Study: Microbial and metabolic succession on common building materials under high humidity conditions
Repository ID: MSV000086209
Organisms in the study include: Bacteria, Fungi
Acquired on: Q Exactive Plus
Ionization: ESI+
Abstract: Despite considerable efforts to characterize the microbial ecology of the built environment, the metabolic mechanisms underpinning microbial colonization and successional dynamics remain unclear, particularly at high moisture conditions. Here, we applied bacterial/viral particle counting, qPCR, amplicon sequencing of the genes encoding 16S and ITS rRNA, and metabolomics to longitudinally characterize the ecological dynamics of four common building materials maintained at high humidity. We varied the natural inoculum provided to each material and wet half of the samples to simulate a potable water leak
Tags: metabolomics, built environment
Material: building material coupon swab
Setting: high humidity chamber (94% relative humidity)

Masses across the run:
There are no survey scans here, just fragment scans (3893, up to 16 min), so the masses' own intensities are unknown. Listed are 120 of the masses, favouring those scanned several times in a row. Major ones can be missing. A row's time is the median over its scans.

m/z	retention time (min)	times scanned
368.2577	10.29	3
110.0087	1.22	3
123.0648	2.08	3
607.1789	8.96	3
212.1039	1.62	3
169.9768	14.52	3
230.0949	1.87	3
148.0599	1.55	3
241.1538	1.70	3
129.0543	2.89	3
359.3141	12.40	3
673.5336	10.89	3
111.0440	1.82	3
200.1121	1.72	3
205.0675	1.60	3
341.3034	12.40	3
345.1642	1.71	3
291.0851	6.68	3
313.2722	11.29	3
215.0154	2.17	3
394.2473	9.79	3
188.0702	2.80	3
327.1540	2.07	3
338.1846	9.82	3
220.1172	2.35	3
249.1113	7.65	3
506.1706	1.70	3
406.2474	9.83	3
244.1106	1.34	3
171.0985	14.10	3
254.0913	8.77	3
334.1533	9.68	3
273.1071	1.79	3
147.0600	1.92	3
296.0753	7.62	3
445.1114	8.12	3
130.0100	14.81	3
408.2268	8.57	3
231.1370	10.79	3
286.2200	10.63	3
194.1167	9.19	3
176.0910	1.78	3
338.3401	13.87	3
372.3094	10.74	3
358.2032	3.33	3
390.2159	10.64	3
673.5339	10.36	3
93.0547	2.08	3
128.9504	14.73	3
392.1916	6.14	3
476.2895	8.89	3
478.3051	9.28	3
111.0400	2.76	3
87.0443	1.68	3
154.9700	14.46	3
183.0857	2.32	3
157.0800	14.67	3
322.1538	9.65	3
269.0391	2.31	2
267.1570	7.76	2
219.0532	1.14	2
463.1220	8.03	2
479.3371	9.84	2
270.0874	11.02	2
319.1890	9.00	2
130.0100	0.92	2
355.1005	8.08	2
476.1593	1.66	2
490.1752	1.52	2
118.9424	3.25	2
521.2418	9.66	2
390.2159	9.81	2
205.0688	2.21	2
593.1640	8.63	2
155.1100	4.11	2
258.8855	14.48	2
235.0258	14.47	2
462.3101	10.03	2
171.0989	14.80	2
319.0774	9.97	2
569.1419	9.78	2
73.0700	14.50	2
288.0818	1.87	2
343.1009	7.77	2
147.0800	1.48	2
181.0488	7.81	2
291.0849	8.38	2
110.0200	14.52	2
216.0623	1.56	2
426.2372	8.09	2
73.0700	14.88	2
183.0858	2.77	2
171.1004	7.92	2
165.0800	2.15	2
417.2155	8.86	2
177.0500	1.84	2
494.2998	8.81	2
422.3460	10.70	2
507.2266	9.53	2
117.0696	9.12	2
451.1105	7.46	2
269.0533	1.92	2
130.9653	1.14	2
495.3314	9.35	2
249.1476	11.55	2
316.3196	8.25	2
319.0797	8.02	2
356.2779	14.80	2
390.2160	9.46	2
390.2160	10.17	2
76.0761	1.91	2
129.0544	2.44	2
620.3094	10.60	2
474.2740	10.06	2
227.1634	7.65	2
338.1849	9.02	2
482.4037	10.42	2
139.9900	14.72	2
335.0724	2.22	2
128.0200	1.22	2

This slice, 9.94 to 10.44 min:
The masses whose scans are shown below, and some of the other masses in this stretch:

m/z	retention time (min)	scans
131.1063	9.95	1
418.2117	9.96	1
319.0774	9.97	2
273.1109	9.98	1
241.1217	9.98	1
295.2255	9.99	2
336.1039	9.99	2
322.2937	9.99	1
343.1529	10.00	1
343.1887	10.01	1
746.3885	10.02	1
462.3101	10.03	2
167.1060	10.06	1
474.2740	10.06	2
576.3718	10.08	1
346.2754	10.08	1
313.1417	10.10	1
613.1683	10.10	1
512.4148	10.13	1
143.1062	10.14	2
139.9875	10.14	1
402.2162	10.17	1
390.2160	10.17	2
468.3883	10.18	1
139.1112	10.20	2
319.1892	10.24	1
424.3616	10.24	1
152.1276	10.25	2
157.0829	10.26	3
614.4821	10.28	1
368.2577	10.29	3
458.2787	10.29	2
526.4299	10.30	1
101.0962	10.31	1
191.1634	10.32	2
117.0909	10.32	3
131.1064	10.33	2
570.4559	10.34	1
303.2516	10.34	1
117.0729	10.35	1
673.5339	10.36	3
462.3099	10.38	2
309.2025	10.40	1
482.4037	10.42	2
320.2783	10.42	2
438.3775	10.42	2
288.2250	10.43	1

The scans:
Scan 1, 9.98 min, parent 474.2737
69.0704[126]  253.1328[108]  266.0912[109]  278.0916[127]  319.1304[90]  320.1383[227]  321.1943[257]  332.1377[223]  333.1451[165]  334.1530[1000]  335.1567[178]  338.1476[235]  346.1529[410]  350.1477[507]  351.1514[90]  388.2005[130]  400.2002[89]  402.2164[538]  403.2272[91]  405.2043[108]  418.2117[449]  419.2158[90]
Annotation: Ion C29H36N3O3+, likely [M+H]+ of C29H35N3O3; structure open. Confidence 0.94.
Fragment ions: 69.0704 C5H9+ | 253.1328 C16H17N2O+ | 266.0912 C15H12N3O2+ | 278.0916 C16H12N3O2+ | 320.1383 C19H18N3O2+ | 321.1943 C21H25N2O+ | 332.1377 C20H18N3O2+ | 333.1451 C20H19N3O2+• | 334.1530 C20H20N3O2+ | 338.1476 C19H20N3O3+ | 346.1529 C21H20N3O2+ | 350.1477 C20H20N3O3+ | 388.2005 C24H26N3O2+ loss of C5H10O | 400.2002 C25H26N3O2+ loss of C4H10O | 402.2164 C25H28N3O2+ loss of C4H8O | 403.2272 C27H31O3+ loss of C2H5N3 | 405.2043 C24H27N3O3+• | 418.2117 C25H28N3O3+ loss of C4H8

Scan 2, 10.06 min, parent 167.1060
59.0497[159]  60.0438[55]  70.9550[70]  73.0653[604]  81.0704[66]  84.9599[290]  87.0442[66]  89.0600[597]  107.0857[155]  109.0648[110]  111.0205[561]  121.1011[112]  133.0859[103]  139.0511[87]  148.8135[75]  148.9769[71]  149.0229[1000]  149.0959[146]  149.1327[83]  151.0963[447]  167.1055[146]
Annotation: The ion is C10H15O2+. Much of the strong signal is not assigned to this ion.

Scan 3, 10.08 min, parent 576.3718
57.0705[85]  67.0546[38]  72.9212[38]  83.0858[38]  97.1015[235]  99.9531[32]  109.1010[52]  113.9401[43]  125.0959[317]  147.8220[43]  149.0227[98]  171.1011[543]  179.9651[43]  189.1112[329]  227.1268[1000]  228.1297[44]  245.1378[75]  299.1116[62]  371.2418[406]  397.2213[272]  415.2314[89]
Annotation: Tentative composition C29H54NO10+.
Fragment ions: 57.0705 C4H9+ | 97.1015 C7H13+ | 109.1010 C8H13+ | 125.0959 C8H13O+ | 149.0227 C8H5O3+ | 171.1011 C9H15O3+ | 189.1112 C9H17O4+ | 227.1268 C12H19O4+ | 245.1378 C12H21O5+ | 299.1116 C14H19O7+ | 371.2418 C20H35O6+ | 415.2314 C21H35O8+

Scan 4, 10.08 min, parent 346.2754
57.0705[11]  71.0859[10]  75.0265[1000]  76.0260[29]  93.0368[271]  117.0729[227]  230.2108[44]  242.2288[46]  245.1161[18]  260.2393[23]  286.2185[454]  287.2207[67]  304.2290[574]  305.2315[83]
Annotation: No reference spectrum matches. Tentative formulas, best first: C19H40NO2S+, score 0.12. Mass differences fit C3H6 to 304.2290.

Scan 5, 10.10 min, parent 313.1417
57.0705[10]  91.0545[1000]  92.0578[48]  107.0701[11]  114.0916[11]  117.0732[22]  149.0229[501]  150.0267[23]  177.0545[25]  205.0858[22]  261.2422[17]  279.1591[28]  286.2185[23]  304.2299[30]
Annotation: [M+H]+ of C19H20O4; a weak lead is Benzyl butyl phthalate, CCCCOC(=O)c1ccccc1C(=O)OCc1ccccc1 or something close to it. Confidence 0.53.
Fragment ions: 91.0545 C7H7+ | 149.0229 C8H5O3+

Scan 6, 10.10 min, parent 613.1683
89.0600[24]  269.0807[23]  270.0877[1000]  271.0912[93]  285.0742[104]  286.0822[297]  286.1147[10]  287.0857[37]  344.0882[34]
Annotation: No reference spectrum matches. Tentative formulas, best first: C26H33N2O13S+, score 0.12.

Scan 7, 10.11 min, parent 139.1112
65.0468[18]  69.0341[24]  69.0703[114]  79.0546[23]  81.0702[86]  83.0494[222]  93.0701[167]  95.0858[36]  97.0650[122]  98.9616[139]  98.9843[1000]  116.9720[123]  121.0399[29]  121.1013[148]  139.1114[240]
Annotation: Ion C9H15O+, likely [M+H]+ of C9H14O; structure open. Much of the strong signal is not assigned to this ion.

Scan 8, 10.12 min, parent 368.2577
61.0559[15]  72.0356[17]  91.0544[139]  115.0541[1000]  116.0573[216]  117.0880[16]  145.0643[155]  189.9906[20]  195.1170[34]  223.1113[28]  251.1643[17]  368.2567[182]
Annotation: Tentative composition C24H34NO2+. Confidence 0.54.
Fragment ions: 91.0544 C7H7+ | 115.0541 C9H7+ | 145.0643 C10H9O+ | 368.2567 C24H34NO2+ (precursor)

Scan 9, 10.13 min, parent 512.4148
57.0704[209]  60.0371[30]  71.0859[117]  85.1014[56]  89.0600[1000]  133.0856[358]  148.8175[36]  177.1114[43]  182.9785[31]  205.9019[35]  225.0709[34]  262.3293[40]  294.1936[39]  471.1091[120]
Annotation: [M+NH4]+ of C26H54O8; a weak lead is Dodecylheptaglycol, CCCCCCCCCCCCOCCOCCOCCOCCOCCOCCOCCO or something close to it. Confidence 0.50. Class: Organooxygen compounds.
Fragment ions: 57.0704 C4H9+ | 71.0859 C5H11+ | 85.1014 C6H13+ | 89.0600 C4H9O2+ | 133.0856 C6H13O3+ | 177.1114 C8H17O4+

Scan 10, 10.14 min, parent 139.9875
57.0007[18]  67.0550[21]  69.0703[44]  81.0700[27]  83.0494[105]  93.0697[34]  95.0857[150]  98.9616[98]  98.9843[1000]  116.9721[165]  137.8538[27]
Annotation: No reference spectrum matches. No formula scored well.

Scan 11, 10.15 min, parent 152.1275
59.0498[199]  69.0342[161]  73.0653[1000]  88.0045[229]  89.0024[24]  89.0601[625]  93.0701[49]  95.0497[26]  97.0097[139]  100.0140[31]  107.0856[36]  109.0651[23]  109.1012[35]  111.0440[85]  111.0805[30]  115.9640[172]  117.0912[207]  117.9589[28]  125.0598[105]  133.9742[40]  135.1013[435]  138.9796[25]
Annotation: [M+NH4]+ of C6H14O3, probably 2-(2-Ethoxyethoxy)ethanol, CCOCCOCCO. Confidence 0.77.
Ranked candidates for C6H14O3 [M+NH4]+: 0.77 2-(2-Ethoxyethoxy)ethanol, CCOCCOCCO | 0.23 not listed
Fragment ions: 59.0498 C3H7O+ | 69.0342 C4H5O+ | 73.0653 C4H9O+ (piece *CCOCC) | 89.0601 C4H9O2+ | 117.0912 C6H13O2+ loss of H2O + NH3 | 135.1013 C6H15O3+ loss of NH3

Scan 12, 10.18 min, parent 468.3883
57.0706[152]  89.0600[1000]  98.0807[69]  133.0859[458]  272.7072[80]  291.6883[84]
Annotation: [M+NH4]+ of C24H50O7; a weak lead is Hexaethylene glycol monododecyl ether, CCCCCCCCCCCCOCCOCCOCCOCCOCCOCCO or something close to it. Confidence 0.50.
Fragment ions: 57.0706 C4H9+

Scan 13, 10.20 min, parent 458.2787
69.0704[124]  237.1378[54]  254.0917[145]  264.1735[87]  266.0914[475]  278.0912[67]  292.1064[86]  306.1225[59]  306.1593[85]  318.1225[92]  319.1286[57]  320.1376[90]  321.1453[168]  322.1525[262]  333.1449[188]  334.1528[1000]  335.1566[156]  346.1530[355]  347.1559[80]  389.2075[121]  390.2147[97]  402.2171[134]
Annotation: Ion C29H36N3O2+, likely [M+H]+ of C29H35N3O2; structure open. Confidence 0.99. Class: Indoles and derivatives.
Ranked candidates for C29H35N3O2 [M+H]+: 0.09 C=CC(C)(C)c1[nH]c2c(CC=C(C)C)cc(CC=C(C)C)cc2c1C=c1nc(O)c(=C)[nH]c1=O | 0.03 C=CC(C)(C)c1[nH]c2ccc(CC=C(C)C)c(CC=C(C)C)c2c1C=c1nc(O)c(=C)[nH]c1=O | 0.88 not listed
Fragment ions: 69.0704 C5H9+ | 237.1378 C16H17N2+ | 254.0917 C14H12N3O2+ | 264.1735 C19H22N+ | 266.0914 C15H12N3O2+ | 278.0912 C16H12N3O2+ | 292.1064 C17H14N3O2+ | 306.1225 C18H16N3O2+ | 306.1593 C19H20N3O+ | 318.1225 C19H16N3O2+ | 320.1376 C19H18N3O2+ | 321.1453 C19H19N3O2+• | 333.1449 C20H19N3O2+• | 334.1528 C20H20N3O2+ | 346.1530 C21H20N3O2+ | 389.2075 C24H27N3O2+• | 402.2171 C25H28N3O2+ loss of C4H8

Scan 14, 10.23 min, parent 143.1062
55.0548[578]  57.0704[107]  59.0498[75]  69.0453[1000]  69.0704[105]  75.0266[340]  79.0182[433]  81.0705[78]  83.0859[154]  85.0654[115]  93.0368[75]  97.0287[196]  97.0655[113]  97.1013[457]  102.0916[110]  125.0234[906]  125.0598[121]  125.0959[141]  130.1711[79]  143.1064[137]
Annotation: Ion C8H15O2+, likely [M+H]+ of C8H14O2; structure open.

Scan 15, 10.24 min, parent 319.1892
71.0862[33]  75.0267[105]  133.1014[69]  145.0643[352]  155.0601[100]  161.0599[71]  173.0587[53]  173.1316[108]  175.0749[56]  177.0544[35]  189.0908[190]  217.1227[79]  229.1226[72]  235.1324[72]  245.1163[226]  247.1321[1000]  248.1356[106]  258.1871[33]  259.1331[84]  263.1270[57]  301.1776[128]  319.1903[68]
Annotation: Tentative composition C19H27O4+. Confidence 0.87.
Fragment ions: 133.1014 C10H13+ | 145.0643 C10H9O+ | 161.0599 C10H9O2+ | 173.0587 C11H9O2+ | 173.1316 C13H17+ | 175.0749 C11H11O2+ | 189.0908 C12H13O2+ | 217.1227 C14H17O2+ | 229.1226 C15H17O2+ loss of C4H10O2 | 235.1324 C14H19O3+ loss of C5H8O | 245.1163 C15H17O3+ loss of C4H10O | 247.1321 C15H19O3+ loss of C4H8O | 259.1331 C16H19O3+ loss of C3H8O | 263.1270 C15H19O4+ loss of C4H8 | 319.1903 C19H27O4+ (precursor)

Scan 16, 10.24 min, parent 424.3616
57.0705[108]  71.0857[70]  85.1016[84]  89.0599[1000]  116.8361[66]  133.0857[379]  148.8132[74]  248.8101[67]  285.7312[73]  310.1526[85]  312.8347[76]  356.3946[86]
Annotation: [M+NH4]+ of C22H46O6; probably Laureth-5, CCCCCCCCCCCCOCCOCCOCCOCCOCCO or a near isomer. Confidence 0.71.
Fragment ions: 57.0705 C4H9+ | 71.0857 C5H11+ | 85.1016 C6H13+

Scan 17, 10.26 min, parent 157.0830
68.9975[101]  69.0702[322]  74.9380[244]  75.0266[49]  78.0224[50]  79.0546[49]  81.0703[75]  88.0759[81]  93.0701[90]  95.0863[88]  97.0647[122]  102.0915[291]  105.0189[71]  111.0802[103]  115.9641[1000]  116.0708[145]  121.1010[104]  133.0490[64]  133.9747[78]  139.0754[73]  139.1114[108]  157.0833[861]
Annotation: The ion is C6H14NaO3+. Another ion of the same compound would help confirm this. Much of the strong signal is not assigned to this ion.

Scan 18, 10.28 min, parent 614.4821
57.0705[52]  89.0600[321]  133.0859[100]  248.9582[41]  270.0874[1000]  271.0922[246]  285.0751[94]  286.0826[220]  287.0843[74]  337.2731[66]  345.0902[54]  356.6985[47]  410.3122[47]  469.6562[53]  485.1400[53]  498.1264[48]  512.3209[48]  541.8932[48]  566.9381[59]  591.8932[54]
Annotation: Tentative composition C31H68NO10+.

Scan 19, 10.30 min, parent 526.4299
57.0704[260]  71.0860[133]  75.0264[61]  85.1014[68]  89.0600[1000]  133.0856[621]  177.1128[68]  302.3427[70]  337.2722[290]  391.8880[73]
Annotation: [M+NH4]+ of C27H56O8; a weak lead is CCCCCCCCCCCCCOCCOCCOCCOCCOCCOCCOCCO or something close to it. Confidence 0.68.
Fragment ions: 57.0704 C4H9+ | 71.0860 C5H11+ | 85.1014 C6H13+

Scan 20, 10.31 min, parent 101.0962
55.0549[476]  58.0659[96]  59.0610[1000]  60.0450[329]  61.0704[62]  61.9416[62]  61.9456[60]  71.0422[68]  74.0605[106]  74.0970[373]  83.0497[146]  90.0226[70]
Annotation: Tentative composition C6H13O+. Much of the strong signal is not assigned to this ion.

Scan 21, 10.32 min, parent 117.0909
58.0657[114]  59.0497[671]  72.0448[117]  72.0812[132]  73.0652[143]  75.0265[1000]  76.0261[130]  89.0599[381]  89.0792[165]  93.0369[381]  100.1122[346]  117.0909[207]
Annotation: The ion is C6H13O2+. This scan alone may not settle the call. Much of the strong signal is not assigned to this ion.

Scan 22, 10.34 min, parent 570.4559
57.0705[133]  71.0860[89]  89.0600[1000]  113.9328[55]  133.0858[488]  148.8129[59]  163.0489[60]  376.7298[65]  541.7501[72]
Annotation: [M+NH4]+ of C29H60O9; a weak lead is CCCCCCCCCCCCCOCCOCCOCCOCCOCCOCCOCCOCCO or something close to it. Confidence 0.52.
Fragment ions: 57.0705 C4H9+ | 71.0860 C5H11+ | 89.0600 C4H9O2+ | 133.0858 C6H13O3+

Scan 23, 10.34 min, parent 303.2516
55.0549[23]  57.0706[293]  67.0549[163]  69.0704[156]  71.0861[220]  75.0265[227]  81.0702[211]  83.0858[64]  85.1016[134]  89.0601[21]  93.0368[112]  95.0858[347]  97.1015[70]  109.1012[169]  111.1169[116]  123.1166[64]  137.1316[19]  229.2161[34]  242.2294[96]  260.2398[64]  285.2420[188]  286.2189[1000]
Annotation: The ion is C17H35O4+. Confidence 1.00. Class: Glycerolipids.
Fragment ions: 57.0706 C4H9+ | 67.0549 C5H7+ | 69.0704 C5H9+ | 71.0861 C5H11+ | 81.0702 C6H9+ | 83.0858 C6H11+ | 85.1016 C6H13+ | 95.0858 C7H11+ | 97.1015 C7H13+ | 109.1012 C8H13+ | 111.1169 C8H15+ | 123.1166 C9H15+ | 285.2420 C17H33O3+ loss of H2O

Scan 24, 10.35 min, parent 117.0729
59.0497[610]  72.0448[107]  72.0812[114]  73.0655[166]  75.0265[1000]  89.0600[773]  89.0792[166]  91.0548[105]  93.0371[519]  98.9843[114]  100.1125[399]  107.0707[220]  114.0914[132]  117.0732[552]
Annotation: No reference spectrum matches. No formula scored well. Mass differences fit CO to 89.0792, C3H6 to 75.0265.

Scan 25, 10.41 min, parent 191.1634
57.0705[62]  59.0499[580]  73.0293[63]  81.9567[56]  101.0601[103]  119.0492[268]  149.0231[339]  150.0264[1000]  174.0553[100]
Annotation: Tentative composition C10H23O3+. Much of the strong signal is not assigned to this ion.

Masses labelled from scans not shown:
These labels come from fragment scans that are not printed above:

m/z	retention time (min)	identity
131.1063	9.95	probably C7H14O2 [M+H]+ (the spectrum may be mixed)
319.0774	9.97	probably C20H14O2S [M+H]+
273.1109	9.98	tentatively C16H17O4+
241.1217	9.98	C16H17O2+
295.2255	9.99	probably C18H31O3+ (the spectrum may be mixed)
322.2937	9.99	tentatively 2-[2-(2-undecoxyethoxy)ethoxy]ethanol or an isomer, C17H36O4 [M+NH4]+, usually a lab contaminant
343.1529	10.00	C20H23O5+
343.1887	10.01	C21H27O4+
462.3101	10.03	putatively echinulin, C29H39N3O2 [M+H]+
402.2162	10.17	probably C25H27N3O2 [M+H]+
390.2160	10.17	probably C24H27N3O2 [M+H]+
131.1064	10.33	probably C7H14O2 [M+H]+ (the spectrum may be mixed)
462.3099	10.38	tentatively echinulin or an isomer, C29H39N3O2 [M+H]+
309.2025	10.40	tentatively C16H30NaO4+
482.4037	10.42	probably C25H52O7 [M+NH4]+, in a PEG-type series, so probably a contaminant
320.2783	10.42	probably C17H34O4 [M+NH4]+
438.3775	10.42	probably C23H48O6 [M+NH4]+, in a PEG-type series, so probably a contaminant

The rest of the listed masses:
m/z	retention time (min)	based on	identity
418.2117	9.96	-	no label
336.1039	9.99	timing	probably [M+NH4]+ of the molecule that gives 319.0774 (C20H14O2S)
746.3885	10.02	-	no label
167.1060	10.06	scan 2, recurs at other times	probably C10H15O2+ (the spectrum may be mixed) (perhaps background, or a peak's tail)
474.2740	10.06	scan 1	probably C29H35N3O3 [M+H]+
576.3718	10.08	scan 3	tentatively C29H54NO10+
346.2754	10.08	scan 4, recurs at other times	no label (perhaps background, or a peak's tail)
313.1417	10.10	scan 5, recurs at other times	tentatively Benzyl butyl phthalate or an isomer, C19H20O4 [M+H]+, usually a lab contaminant (perhaps background, or a peak's tail)
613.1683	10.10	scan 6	no label
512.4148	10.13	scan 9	tentatively Dodecylheptaglycol or an isomer, C26H54O8 [M+NH4]+, usually a lab contaminant
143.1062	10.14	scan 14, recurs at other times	probably C8H14O2 [M+H]+ (perhaps background, or a peak's tail)
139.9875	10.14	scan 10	no label
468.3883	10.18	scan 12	tentatively Hexaethylene glycol monododecyl ether or an isomer, C24H50O7 [M+NH4]+, usually a lab contaminant
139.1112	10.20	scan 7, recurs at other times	probably C9H14O [M+H]+ (the spectrum may be mixed) (perhaps background, or a peak's tail)
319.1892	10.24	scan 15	tentatively C19H27O4+
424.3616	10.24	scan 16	likely Laureth-5 or an isomer, C22H46O6 [M+NH4]+, usually a lab contaminant
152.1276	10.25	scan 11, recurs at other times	likely 2-(2-Ethoxyethoxy)ethanol, C6H14O3 [M+NH4]+, usually a lab contaminant (perhaps background, or a peak's tail)
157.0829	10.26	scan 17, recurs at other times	probably C6H14NaO3+ (the spectrum may be mixed) (perhaps background, or a peak's tail)
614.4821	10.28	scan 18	tentatively C31H68NO10+, in a PEG-type series, so probably a contaminant
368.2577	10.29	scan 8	tentatively C24H34NO2+
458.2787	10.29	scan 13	probably C29H35N3O2 [M+H]+
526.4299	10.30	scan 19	tentatively CCCCCCCCCCCCCOCCOCCOCCOCCOCCOCCOCCO or an isomer, C27H56O8 [M+NH4]+, usually a lab contaminant
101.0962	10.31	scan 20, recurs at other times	tentatively C6H13O+ (the spectrum may be mixed) (perhaps background, or a peak's tail)
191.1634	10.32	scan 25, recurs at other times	tentatively C10H23O3+ (the spectrum may be mixed) (perhaps background, or a peak's tail)
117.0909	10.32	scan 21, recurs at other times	probably C6H13O2+ (the spectrum may be mixed) (perhaps background, or a peak's tail)
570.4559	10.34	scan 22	tentatively CCCCCCCCCCCCCOCCOCCOCCOCCOCCOCCOCCOCCO or an isomer, C29H60O9 [M+NH4]+, usually a lab contaminant
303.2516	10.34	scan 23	C17H35O4+
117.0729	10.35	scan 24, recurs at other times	no label (perhaps background, or a peak's tail)
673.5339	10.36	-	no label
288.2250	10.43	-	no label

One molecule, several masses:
- At 9.97 min, 2 masses probably come from one molecule, C20H14O2S: 319.0774 [M+H]+ and 336.1039 [M+NH4]+.